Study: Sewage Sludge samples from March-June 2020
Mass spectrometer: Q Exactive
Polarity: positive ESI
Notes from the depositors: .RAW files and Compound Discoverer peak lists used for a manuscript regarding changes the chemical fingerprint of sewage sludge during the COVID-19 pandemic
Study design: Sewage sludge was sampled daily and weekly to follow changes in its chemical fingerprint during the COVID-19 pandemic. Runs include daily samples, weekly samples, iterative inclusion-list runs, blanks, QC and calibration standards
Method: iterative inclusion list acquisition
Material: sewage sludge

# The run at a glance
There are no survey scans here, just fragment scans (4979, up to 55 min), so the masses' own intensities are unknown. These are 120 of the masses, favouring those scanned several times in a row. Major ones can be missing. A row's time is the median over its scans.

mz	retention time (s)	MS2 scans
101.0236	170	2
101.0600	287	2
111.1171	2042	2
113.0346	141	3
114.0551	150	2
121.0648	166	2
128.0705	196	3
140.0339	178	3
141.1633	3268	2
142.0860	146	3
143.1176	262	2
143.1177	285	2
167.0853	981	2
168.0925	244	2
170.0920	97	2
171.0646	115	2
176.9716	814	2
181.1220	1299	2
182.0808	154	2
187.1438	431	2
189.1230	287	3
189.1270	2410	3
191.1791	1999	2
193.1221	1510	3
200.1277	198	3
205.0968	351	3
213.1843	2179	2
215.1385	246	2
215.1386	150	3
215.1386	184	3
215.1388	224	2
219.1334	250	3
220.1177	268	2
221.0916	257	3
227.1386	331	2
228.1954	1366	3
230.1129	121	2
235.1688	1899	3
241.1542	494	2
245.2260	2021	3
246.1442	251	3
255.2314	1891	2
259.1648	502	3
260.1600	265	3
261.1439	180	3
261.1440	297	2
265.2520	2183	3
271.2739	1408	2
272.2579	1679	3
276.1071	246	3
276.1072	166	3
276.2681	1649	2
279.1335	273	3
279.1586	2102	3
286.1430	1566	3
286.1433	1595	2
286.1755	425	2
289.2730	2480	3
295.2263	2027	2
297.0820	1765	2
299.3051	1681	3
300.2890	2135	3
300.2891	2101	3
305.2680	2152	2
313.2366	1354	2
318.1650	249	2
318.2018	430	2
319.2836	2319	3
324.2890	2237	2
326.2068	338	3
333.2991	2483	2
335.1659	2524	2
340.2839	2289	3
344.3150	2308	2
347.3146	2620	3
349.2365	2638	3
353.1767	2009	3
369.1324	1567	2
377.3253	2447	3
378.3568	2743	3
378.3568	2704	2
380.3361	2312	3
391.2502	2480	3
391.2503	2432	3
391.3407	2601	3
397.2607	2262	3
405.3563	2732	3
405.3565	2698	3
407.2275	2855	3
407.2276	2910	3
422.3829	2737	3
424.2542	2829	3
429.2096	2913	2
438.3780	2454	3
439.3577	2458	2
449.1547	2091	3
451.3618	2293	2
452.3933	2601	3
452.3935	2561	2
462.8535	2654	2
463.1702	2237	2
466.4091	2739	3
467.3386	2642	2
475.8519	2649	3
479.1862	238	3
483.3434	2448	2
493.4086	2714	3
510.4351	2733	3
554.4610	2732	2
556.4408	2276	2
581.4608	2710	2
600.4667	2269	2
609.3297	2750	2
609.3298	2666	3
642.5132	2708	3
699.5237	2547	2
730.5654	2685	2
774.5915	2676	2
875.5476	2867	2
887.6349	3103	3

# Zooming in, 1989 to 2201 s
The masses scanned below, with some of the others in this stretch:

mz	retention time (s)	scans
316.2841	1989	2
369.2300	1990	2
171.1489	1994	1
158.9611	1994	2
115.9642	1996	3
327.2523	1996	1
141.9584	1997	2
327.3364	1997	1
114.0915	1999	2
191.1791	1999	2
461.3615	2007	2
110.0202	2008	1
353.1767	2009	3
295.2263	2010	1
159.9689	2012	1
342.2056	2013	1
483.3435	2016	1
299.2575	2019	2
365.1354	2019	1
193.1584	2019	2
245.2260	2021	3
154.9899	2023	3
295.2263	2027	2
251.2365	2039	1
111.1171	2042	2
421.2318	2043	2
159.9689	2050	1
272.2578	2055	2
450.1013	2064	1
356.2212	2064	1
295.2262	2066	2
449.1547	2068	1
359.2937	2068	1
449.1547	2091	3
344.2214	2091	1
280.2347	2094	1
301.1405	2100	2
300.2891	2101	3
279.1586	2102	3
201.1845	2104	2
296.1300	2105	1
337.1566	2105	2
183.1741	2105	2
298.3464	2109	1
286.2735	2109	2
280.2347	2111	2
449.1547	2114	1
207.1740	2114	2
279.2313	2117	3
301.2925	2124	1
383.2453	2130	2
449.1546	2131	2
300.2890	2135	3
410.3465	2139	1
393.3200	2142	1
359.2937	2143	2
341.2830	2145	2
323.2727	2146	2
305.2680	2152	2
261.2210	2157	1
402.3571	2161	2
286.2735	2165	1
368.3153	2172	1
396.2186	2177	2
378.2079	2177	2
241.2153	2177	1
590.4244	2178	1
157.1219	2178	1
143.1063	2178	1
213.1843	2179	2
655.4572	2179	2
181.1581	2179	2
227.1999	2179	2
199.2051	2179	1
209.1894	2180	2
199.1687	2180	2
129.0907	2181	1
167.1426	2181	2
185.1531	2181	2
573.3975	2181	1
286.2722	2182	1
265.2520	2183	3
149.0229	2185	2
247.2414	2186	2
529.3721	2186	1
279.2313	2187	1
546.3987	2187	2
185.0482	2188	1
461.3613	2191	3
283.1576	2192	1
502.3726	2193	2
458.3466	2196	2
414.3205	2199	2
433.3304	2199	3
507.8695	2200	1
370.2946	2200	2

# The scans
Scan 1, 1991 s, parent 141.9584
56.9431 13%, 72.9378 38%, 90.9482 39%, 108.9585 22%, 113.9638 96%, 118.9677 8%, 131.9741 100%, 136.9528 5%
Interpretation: Reads as inorganic or metal-containing ion.

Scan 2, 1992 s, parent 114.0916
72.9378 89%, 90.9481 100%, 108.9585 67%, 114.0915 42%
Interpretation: Tentative composition C6H12NO+. Some main peaks are unassigned, so the spectrum may be mixed.

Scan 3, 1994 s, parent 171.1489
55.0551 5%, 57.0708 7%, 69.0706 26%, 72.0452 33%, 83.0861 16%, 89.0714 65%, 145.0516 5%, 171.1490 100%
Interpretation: [M+H]+ of C9H18N2O, probably 3-Cyclohexyl-1,1-dimethylurea, CN(C)C(=O)NC1CCCCC1.
Peak assignments:
55.0551 = C4H7+
57.0708 = C4H9+
69.0706 = C5H9+
72.0452 = C3H6NO+ (C6H13N lost)
83.0861 = C6H11+ (piece *C1CCCCC1)
89.0714 = C3H9N2O+ (C6H10 lost)
171.1490 = precursor
Possible structures for C9H18N2O [M+H]+ (probability):
3-Cyclohexyl-1,1-dimethylurea, CN(C)C(=O)NC1CCCCC1 (0.71)
not listed (0.29)

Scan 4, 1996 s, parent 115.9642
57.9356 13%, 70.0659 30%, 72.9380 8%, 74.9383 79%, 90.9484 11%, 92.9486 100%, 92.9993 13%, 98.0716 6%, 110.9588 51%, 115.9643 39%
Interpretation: Reads as inorganic or metal-containing ion.

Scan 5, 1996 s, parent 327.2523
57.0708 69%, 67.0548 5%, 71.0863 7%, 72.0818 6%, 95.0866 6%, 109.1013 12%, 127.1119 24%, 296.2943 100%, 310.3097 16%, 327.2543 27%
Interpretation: Tentative composition C19H35O4+.

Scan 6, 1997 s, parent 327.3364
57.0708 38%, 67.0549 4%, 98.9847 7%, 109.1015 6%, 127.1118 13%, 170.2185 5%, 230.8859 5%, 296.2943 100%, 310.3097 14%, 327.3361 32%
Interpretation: Likely formula C20H42N2O ([M+H]+, ion C20H43N2O+).

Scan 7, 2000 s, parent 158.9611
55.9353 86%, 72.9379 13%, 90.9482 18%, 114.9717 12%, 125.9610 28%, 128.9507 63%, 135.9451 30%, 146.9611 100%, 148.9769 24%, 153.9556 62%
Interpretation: Reads as inorganic or metal-containing ion.

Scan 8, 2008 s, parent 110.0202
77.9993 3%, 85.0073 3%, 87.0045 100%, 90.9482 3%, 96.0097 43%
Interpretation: Reads as inorganic or metal-containing ion.

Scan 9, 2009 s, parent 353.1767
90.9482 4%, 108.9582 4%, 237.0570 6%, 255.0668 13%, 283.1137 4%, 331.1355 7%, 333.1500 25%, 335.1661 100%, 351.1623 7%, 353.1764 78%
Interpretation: Tentative composition C20H22FN4O+. A better scan would help confirm this.

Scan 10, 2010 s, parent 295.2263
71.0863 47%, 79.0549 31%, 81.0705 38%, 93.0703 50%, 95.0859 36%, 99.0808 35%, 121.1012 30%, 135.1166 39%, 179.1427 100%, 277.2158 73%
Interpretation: A weak lead: FA 18:3;O, C18H30O3, [M+H]+.
Peak assignments:
71.0863 = C5H11+
79.0549 = C6H7+
81.0705 = C6H9+
93.0703 = C7H9+
95.0859 = C7H11+
99.0808 = C6H11O+
121.1012 = C9H13+
135.1166 = C10H15+
179.1427 = C12H19O+

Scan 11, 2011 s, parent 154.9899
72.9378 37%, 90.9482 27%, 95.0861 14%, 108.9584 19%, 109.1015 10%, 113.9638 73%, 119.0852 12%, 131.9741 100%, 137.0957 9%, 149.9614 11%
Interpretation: Reads as inorganic or metal-containing ion.

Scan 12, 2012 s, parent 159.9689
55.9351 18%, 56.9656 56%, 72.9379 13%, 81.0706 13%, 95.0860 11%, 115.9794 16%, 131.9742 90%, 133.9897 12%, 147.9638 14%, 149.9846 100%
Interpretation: Reads as inorganic or metal-containing ion.

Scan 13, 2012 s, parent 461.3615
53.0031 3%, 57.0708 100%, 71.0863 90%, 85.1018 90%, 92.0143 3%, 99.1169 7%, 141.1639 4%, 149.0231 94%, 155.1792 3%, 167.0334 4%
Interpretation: Tentatively CC(C)CCCCCCCCOC(=O)c1ccccc1C(=O)OCCCCCCCC(C)C or a related isomer (C29H48O4, [M+H]+).
Peak assignments:
57.0708 = C4H9+
71.0863 = C5H11+
85.1018 = C6H13+
99.1169 = C7H15+
149.0231 = C8H5O3+
167.0334 = C8H7O4+
Possible structures for C29H48O4 [M+H]+ (probability):
CC(C)CCCCCCCCOC(=O)c1ccccc1C(=O)OCCCCCCCC(C)C (0.16)
1-O-decyl 2-O-undecyl benzene-1,2-dicarboxylate, CCCCCCCCCCCOC(=O)c1ccccc1C(=O)OCCCCCCCCCC (0.08)
CC(C)CCCCCCCCCCOC(=O)c1ccccc1C(=O)OCCCCCC(C)C (0.05)
1-O-decyl 2-O-(9-methyldecyl) benzene-1,2-dicarboxylate, CCCCCCCCCCOC(=O)c1ccccc1C(=O)OCCCCCCCCC(C)C (0.04)
2-O-(8-methylnonyl) 1-O-undecyl benzene-1,2-dicarboxylate, CCCCCCCCCCCOC(=O)c1ccccc1C(=O)OCCCCCCCC(C)C (0.03)
not listed (0.64)

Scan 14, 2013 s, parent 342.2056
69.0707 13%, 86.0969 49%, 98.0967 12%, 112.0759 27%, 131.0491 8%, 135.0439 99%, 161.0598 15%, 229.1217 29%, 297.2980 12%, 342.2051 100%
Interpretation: By mass alone: 131.0491 C9H7O+, 112.0759 C6H10NO+, 98.0967 C6H12N+, 86.0969 C5H12N+. No formula scored well. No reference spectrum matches.

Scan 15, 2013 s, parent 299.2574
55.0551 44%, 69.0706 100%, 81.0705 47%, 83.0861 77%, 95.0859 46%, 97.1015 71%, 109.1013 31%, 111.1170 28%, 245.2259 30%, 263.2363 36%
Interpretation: Likely formula C18H34O3 ([M+H]+, ion C18H35O3+).
Peak assignments:
55.0551 = C4H7+
69.0706 = C5H9+
81.0705 = C6H9+
83.0861 = C6H11+
95.0859 = C7H11+
97.1015 = C7H13+
109.1013 = C8H13+
111.1170 = C8H15+
Possible structures for C18H34O3 [M+H]+ (probability):
9-Oxooctadecanoic acid, CCCCCCCCCC(=O)CCCCCCCC(=O)O (0.46)
10-Oxooctadecanoic acid, CCCCCCCCC(=O)CCCCCCCCC(=O)O (0.05)
FA 18:1+1O, CCCCCCCCC1OC1CCCCCCCC(=O)O (0.04)
not listed (0.45)

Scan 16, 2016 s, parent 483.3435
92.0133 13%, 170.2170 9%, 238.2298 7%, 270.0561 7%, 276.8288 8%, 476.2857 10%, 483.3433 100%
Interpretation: The ion is C29H48NaO4+. Another ion of the same compound would help confirm this.

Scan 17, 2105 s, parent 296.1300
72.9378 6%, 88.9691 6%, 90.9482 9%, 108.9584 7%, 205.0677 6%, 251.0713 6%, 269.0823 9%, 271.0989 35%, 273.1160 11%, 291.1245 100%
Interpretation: Reads as iron adduct ion (FeC14H26NO2+).

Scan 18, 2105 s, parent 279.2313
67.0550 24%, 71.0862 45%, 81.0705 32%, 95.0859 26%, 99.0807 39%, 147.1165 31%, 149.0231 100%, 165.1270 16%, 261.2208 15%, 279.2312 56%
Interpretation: The ion is C18H31O2+.
Peak assignments:
67.0550 = C5H7+
71.0862 = C5H11+
81.0705 = C6H9+
95.0859 = C7H11+
99.0807 = C6H11O+
147.1165 = C11H15+
165.1270 = C11H17O+
279.2312 = precursor

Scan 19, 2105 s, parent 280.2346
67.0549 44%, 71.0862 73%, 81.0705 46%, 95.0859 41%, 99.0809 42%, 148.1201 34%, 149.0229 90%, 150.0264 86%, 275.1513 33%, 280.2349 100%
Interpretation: The ion is C18H31O2+. What was isolated is the M+1 isotope of that ion.

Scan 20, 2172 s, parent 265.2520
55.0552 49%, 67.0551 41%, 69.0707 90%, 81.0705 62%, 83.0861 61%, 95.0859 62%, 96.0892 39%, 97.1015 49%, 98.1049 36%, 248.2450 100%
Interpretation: The ion is C18H33O+. A better scan would help confirm this.
Peak assignments:
55.0552 = C4H7+
67.0551 = C5H7+
69.0707 = C5H9+
81.0705 = C6H9+
83.0861 = C6H11+
95.0859 = C7H11+
97.1015 = C7H13+

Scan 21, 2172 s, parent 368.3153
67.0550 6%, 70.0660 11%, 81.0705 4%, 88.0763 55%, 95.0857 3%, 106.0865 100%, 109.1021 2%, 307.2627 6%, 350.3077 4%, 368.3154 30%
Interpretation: A weak lead: FA 18:2 amide of diethanolamine, C22H41NO3, [M+H]+.
Peak assignments:
67.0550 = C5H7+
70.0660 = C4H8N+
81.0705 = C6H9+
88.0763 = C4H10NO+
106.0865 = C4H12NO2+
368.3154 = precursor

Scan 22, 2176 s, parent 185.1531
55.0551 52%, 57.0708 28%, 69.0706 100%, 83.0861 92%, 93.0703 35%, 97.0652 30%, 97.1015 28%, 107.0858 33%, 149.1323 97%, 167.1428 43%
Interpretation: Likely delta-Undecalactone, CCCCCCC1CCCC(=O)O1 or a close isomer (C11H20O2, [M+H]+).
Peak assignments:
55.0551 = C4H7+
57.0708 = C4H9+
69.0706 = C5H9+
83.0861 = C6H11+
93.0703 = C7H9+
97.0652 = C6H9O+ (C5H12O lost)
97.1015 = C7H13+ (C4H8O2 lost)
107.0858 = C8H11+
149.1323 = C11H17+ (2 H2O lost)
167.1428 = C11H19O+ (H2O lost)
Possible structures (probability):
delta-Undecalactone, CCCCCCC1CCCC(=O)O1 as [M+H]+ (0.31)
11-hydroxyundecanoic acid, O=C(O)CCCCCCCCCCO as [M+H-H2O]+ (0.06)
CCCCCCC1(C)CCC(=O)O1 as [M+H]+ (0.04)
not listed (0.59)

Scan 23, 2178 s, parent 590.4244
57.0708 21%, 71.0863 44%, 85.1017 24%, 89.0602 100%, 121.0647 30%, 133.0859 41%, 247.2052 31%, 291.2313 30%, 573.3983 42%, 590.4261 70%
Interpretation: Tentatively CCCCCCCCCc1ccc(OCCOCCOCCOCCOCCOCCOCCOCCO)cc1 or a related isomer (C31H56O9, [M+NH4]+). Likely class: Phenol ethers.
Peak assignments:
57.0708 = C4H9+
71.0863 = C5H11+
85.1017 = C6H13+
121.0647 = C8H9O+
590.4261 = precursor
Possible structures for C31H56O9 [M+NH4]+ (probability):
CCCCCCCCCc1ccc(OCCOCCOCCOCCOCCOCCOCCOCCO)cc1 (0.42)
CCCCCCC(C)(C)c1ccc(OCCOCCOCCOCCOCCOCCOCCOCCO)cc1 (0.07)
CCC(C)CCC(CC)c1ccc(OCCOCCOCCOCCOCCOCCOCCOCCO)cc1 (0.03)
not listed (0.48)

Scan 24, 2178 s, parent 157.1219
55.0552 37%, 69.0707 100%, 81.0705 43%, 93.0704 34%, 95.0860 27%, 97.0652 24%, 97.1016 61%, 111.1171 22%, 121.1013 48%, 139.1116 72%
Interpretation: Tentatively Delta-nonalactone, CCCCC1CCCC(=O)O1 or a related isomer (C9H16O2, [M+H]+).
Peak assignments:
55.0552 = C4H7+
69.0707 = C5H9+ (C4H8O2 lost)
81.0705 = C6H9+ (C3H8O2 lost)
93.0704 = C7H9+
95.0860 = C7H11+ (C2H6O2 lost)
97.0652 = C6H9O+ (C3H8O lost)
97.1016 = C7H13+ (C2H4O2 lost)
111.1171 = C8H15+ (CH2O2 lost)
121.1013 = C9H13+ (2 H2O lost)
139.1116 = C9H15O+ (H2O lost)
Possible structures for C9H16O2 [M+H]+ (probability):
Delta-nonalactone, CCCCC1CCCC(=O)O1 (0.16)
-Nonanolactone, CCCCCC1CCC(=O)O1 (0.14)
3-Methyl-4-octanolide, CCCCC1OC(=O)CC1C (0.05)
4-Hydroxynonenal, CCCCCC(O)C=CC=O (0.03)
not listed (0.62)

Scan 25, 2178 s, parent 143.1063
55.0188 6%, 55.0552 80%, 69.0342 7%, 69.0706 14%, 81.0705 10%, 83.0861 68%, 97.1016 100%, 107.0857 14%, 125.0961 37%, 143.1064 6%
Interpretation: Tentatively gamma-Octanolactone, CCCCC1CCC(=O)O1 or a related isomer (C8H14O2, [M+H]+). Likely class: Lactones.
Peak assignments:
55.0188 = C3H3O+ (C5H12O lost)
55.0552 = C4H7+ (C4H8O2 lost)
69.0342 = C4H5O+ (C4H10O lost)
69.0706 = C5H9+ (C3H6O2 lost)
81.0705 = C6H9+ (C2H6O2 lost)
83.0861 = C6H11+ (C2H4O2 lost)
97.1016 = C7H13+ (CH2O2 lost)
107.0857 = C8H11+ (2 H2O lost)
125.0961 = C8H13O+ (H2O lost)
143.1064 = precursor
Possible structures for C8H14O2 [M+H]+ (probability):
gamma-Octanolactone, CCCCC1CCC(=O)O1 (0.49)
CCCC1CCCC(=O)O1 (0.17)
not listed (0.34)

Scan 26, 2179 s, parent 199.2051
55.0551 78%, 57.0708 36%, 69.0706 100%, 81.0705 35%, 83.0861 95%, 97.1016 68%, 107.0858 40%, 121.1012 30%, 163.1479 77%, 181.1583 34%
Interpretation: Likely formula C13H26O ([M+H]+, ion C13H27O+).
Peak assignments:
55.0551 = C4H7+
57.0708 = C4H9+
69.0706 = C5H9+
81.0705 = C6H9+
83.0861 = C6H11+
97.1016 = C7H13+

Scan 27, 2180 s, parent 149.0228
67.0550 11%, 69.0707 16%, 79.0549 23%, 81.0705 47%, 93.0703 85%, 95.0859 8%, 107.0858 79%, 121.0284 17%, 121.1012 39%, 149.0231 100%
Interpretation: Tentative composition C8H5O3+. The call may need more than this one scan.

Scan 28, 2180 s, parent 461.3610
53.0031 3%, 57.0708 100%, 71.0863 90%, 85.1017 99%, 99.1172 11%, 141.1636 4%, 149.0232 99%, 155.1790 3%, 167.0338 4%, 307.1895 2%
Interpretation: Tentatively CC(C)CCCCCCCCOC(=O)c1ccccc1C(=O)OCCCCCCCC(C)C or a related isomer (C29H48O4, [M+H]+). Likely class: Benzene and substituted derivatives.
Peak assignments:
57.0708 = C4H9+
71.0863 = C5H11+
85.1017 = C6H13+
99.1172 = C7H15+
141.1636 = C10H21+
149.0232 = C8H5O3+
167.0338 = C8H7O4+
Possible structures for C29H48O4 [M+H]+ (probability):
CC(C)CCCCCCCCOC(=O)c1ccccc1C(=O)OCCCCCCCC(C)C (0.16)
1-O-decyl 2-O-undecyl benzene-1,2-dicarboxylate, CCCCCCCCCCCOC(=O)c1ccccc1C(=O)OCCCCCCCCCC (0.08)
CC(C)CCCCCCCCCCOC(=O)c1ccccc1C(=O)OCCCCCC(C)C (0.05)
1-O-decyl 2-O-(9-methyldecyl) benzene-1,2-dicarboxylate, CCCCCCCCCCOC(=O)c1ccccc1C(=O)OCCCCCCCCC(C)C (0.04)
2-O-(8-methylnonyl) 1-O-undecyl benzene-1,2-dicarboxylate, CCCCCCCCCCCOC(=O)c1ccccc1C(=O)OCCCCCCCC(C)C (0.03)
not listed (0.64)

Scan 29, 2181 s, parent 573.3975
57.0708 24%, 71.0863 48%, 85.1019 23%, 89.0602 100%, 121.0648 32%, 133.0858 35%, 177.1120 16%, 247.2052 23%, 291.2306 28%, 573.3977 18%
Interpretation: Elutes with scan 23, and together they fit one molecule, C31H56O9, as [M+NH4]+ there and [M+H]+ here. Tentatively CCCCCCCCCc1ccc(OCCOCCOCCOCCOCCOCCOCCOCCO)cc1 or a related isomer (C31H56O9, [M+H]+).
Peak assignments:
57.0708 = C4H9+
71.0863 = C5H11+
85.1019 = C6H13+
121.0648 = C8H9O+
573.3977 = precursor
Possible structures for C31H56O9 [M+H]+ (probability):
CCCCCCCCCc1ccc(OCCOCCOCCOCCOCCOCCOCCOCCO)cc1 (0.36)
CCCCCCC(C)(C)c1ccc(OCCOCCOCCOCCOCCOCCOCCOCCO)cc1 (0.04)
CCCCC(CCCC)c1ccc(OCCOCCOCCOCCOCCOCCOCCOCCO)cc1 (0.03)
not listed (0.57)

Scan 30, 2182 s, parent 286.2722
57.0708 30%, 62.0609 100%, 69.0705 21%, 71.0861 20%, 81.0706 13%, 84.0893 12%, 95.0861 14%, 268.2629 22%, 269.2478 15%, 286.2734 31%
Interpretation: Tentatively Pentadecanoyl Ethanolamide, CCCCCCCCCCCCCCC(=O)NCCO or a related isomer (C17H35NO2, [M+H]+).
Peak assignments:
57.0708 = C4H9+
62.0609 = C2H8NO+
69.0705 = C5H9+
71.0861 = C5H11+
81.0706 = C6H9+
95.0861 = C7H11+
269.2478 = C17H33O2+ (NH3 lost)
286.2734 = precursor

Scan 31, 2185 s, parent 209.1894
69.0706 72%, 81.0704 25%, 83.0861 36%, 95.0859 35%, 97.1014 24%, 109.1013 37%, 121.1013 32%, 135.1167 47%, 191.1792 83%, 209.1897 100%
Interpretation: Likely formula C14H26O2 ([M+H-H2O]+, ion C14H25O+).
Peak assignments:
69.0706 = C5H9+
81.0704 = C6H9+
83.0861 = C6H11+
95.0859 = C7H11+
97.1014 = C7H13+
109.1013 = C8H13+
121.1013 = C9H13+ (C5H12O lost)
135.1167 = C10H15+ (C4H10O lost)
191.1792 = C14H23+ (H2O lost)
209.1897 = precursor

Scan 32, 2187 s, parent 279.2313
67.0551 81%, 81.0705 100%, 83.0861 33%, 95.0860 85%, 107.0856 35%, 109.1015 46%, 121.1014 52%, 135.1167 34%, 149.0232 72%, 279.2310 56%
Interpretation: A weak lead: FA 18:2;O, C18H32O3, [M+H-H2O]+.
Peak assignments:
67.0551 = C5H7+
81.0705 = C6H9+
83.0861 = C6H11+
95.0860 = C7H11+
107.0856 = C8H11+
109.1015 = C8H13+
121.1014 = C9H13+
135.1167 = C10H15+
279.2310 = precursor

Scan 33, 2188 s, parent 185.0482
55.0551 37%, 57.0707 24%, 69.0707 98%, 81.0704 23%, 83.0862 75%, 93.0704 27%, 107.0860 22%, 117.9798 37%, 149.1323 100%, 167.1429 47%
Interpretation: By mass alone: 93.0704 C7H9+, 81.0704 C6H9+. No formula scored well. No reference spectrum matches.

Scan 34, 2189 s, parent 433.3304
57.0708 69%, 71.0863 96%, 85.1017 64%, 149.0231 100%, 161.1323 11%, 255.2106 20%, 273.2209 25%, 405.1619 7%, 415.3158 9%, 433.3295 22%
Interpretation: Likely formula C27H44O4 ([M+H]+, ion C27H45O4+).
Peak assignments:
57.0708 = C4H9+
71.0863 = C5H11+
85.1017 = C6H13+
149.0231 = C8H5O3+
161.1323 = C12H17+
255.2106 = C19H27+
433.3295 = precursor
Possible structures for C27H44O4 [M+H]+ (probability):
CC(C)CCCCCCCOC(=O)c1ccccc1C(=O)OCCCCCCC(C)C (0.14)
2-O-decyl 1-O-nonyl benzene-1,2-dicarboxylate, CCCCCCCCCCOC(=O)c1ccccc1C(=O)OCCCCCCCCC (0.09)
not listed (0.77)

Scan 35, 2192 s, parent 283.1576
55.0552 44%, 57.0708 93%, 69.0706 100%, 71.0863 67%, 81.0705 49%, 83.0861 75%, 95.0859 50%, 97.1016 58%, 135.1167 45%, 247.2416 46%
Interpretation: By mass alone: 135.1167 C10H15+, 97.1016 C7H13+, 95.0859 C7H11+, 83.0861 C6H11+, 81.0705 C6H9+. No formula scored well. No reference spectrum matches.

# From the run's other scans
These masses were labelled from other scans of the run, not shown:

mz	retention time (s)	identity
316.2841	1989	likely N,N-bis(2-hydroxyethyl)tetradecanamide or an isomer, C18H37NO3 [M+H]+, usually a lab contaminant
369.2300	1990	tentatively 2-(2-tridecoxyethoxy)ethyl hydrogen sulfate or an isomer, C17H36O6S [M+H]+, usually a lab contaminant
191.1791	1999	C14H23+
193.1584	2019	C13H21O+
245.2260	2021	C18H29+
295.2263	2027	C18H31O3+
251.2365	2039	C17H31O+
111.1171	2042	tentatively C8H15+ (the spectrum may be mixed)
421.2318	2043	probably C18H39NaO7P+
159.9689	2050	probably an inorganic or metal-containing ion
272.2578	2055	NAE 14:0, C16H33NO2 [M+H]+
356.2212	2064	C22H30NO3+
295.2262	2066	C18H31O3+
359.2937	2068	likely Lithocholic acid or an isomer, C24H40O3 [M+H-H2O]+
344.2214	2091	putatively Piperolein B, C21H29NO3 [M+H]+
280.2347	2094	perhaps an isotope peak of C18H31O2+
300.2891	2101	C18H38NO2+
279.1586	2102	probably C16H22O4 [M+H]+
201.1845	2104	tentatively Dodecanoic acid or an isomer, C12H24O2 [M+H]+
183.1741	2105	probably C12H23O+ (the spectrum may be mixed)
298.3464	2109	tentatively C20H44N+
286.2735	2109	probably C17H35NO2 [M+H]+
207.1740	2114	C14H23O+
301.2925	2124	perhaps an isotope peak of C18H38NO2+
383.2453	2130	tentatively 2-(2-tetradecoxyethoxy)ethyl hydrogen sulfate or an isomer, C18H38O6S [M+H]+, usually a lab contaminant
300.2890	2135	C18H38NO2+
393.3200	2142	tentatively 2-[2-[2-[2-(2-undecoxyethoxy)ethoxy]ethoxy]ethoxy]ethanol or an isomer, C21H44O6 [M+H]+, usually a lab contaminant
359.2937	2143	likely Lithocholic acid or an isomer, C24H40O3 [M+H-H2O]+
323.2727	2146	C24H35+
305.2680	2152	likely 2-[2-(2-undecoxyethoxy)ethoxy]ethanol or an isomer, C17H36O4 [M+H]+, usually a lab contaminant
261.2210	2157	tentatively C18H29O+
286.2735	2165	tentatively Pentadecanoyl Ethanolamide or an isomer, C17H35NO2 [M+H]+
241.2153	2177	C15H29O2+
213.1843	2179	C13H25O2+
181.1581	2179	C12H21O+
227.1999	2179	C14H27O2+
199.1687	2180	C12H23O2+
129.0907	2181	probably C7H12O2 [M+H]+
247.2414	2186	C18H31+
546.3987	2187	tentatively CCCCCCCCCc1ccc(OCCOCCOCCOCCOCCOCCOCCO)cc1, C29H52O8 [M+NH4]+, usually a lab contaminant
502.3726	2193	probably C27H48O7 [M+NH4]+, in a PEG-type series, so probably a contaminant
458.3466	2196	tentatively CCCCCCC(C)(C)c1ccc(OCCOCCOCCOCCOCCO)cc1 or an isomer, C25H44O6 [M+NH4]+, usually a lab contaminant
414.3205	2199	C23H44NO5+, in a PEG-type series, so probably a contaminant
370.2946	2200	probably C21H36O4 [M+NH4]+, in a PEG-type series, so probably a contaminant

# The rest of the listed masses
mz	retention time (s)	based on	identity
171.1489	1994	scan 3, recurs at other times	likely 3-Cyclohexyl-1,1-dimethylurea, C9H18N2O [M+H]+ (perhaps background, or a peak's tail)
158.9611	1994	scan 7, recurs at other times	probably an inorganic or metal-containing ion (perhaps background, or a peak's tail)
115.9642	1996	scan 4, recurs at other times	probably an inorganic or metal-containing ion (perhaps background, or a peak's tail)
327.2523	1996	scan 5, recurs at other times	tentatively C19H35O4+ (perhaps background, or a peak's tail)
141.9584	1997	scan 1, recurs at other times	probably an inorganic or metal-containing ion (perhaps background, or a peak's tail)
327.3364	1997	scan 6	probably C20H42N2O [M+H]+
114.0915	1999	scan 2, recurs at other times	tentatively C6H12NO+ (the spectrum may be mixed) (perhaps background, or a peak's tail)
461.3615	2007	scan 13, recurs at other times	tentatively CC(C)CCCCCCCCOC(=O)c1ccccc1C(=O)OCCCCCCCC(C)C or an isomer, C29H48O4 [M+H]+, usually a lab contaminant (perhaps background, or a peak's tail)
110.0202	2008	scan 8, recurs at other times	probably an inorganic or metal-containing ion (perhaps background, or a peak's tail)
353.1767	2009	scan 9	tentatively C20H22FN4O+
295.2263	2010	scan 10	tentatively FA 18:3;O, C18H30O3 [M+H]+
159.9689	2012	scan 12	probably an inorganic or metal-containing ion
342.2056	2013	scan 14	no label
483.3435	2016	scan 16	probably C29H48NaO4+
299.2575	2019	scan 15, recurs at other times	probably C18H34O3 [M+H]+ (perhaps background, or a peak's tail)
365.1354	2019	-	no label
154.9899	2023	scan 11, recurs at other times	probably an inorganic or metal-containing ion (perhaps background, or a peak's tail)
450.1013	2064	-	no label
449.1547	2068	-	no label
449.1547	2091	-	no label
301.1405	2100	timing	probably [M+Na]+ of the molecule that gives 279.1586 (C16H22O4)
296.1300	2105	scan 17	probably an iron adduct ion
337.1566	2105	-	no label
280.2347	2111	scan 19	perhaps an isotope peak of C18H31O2+
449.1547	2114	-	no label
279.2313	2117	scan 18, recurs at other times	C18H31O2+ (perhaps background, or a peak's tail)
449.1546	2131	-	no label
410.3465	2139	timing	probably [M+NH4]+ of the molecule that gives 393.3200 (C21H44O6), usually a lab contaminant
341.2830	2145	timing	probably [M+H-2H2O]+ of the molecule that gives 359.2937 (likely Lithocholic acid or an isomer)
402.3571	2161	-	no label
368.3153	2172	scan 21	tentatively FA 18:2 amide of diethanolamine, C22H41NO3 [M+H]+, usually a lab contaminant
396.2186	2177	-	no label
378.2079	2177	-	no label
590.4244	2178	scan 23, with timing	probably [M+NH4]+ of the molecule that gives 573.3975 (tentatively CCCCCCCCCc1ccc(OCCOCCOCCOCCOCCOCCOCCOCCO)cc1 or an isomer), usually a lab contaminant
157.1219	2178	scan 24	tentatively Delta-nonalactone or an isomer, C9H16O2 [M+H]+
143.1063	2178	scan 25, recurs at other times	tentatively gamma-Octanolactone or an isomer, C8H14O2 [M+H]+ (perhaps background, or a peak's tail)
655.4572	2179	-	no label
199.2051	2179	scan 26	probably C13H26O [M+H]+
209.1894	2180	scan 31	probably C14H26O2 [M+H-H2O]+
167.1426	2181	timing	probably [M+H-H2O]+ of the molecule that gives 185.1531 (likely delta-Undecalactone or an isomer)
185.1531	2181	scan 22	likely delta-Undecalactone or an isomer, C11H20O2 [M+H]+
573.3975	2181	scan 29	tentatively CCCCCCCCCc1ccc(OCCOCCOCCOCCOCCOCCOCCOCCO)cc1 or an isomer, C31H56O9 [M+H]+, usually a lab contaminant
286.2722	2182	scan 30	tentatively Pentadecanoyl Ethanolamide or an isomer, C17H35NO2 [M+H]+
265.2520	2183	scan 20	probably C18H33O+
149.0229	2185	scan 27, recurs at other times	tentatively C8H5O3+ (perhaps background, or a peak's tail)
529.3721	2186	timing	probably [M+H]+ of the molecule that gives 546.3987 (tentatively CCCCCCCCCc1ccc(OCCOCCOCCOCCOCCOCCOCCO)cc1), usually a lab contaminant
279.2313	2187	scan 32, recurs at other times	tentatively FA 18:2;O, C18H32O3 [M+H-H2O]+ (perhaps background, or a peak's tail)
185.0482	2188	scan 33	no label
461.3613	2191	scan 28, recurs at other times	tentatively CC(C)CCCCCCCCOC(=O)c1ccccc1C(=O)OCCCCCCCC(C)C or an isomer, C29H48O4 [M+H]+, usually a lab contaminant (perhaps background, or a peak's tail)
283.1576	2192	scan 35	no label
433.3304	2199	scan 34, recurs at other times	probably C27H44O4 [M+H]+ (perhaps background, or a peak's tail)
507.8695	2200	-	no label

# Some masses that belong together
- At 2102 s, 2 masses probably come from one molecule, C16H22O4: 279.1586 [M+H]+ and 301.1405 [M+Na]+.
- At 2142 s, 2 masses probably come from one molecule, tentatively 2-[2-[2-[2-(2-undecoxyethoxy)ethoxy]ethoxy]ethoxy]ethanol or an isomer (C21H44O6), usually a lab contaminant: 393.3200 [M+H]+ and 410.3465 [M+NH4]+.
- At 2143 s, 2 masses probably come from one molecule, likely Lithocholic acid or an isomer (C24H40O3): 359.2937 [M+H-H2O]+ and 341.2830 [M+H-2H2O]+.
- At 2181 s, 2 masses probably come from one molecule, likely delta-Undecalactone or an isomer (C11H20O2): 185.1531 [M+H]+ and 167.1426 [M+H-H2O]+.
- At 2181 s, 2 masses probably come from one molecule, tentatively CCCCCCCCCc1ccc(OCCOCCOCCOCCOCCOCCOCCOCCO)cc1 or an isomer (C31H56O9), usually a lab contaminant: 573.3975 [M+H]+ and 590.4244 [M+NH4]+.
- At 2187 s, 2 masses probably come from one molecule, tentatively CCCCCCCCCc1ccc(OCCOCCOCCOCCOCCOCCOCCO)cc1 (C29H52O8), usually a lab contaminant: 546.3987 [M+NH4]+ and 529.3721 [M+H]+.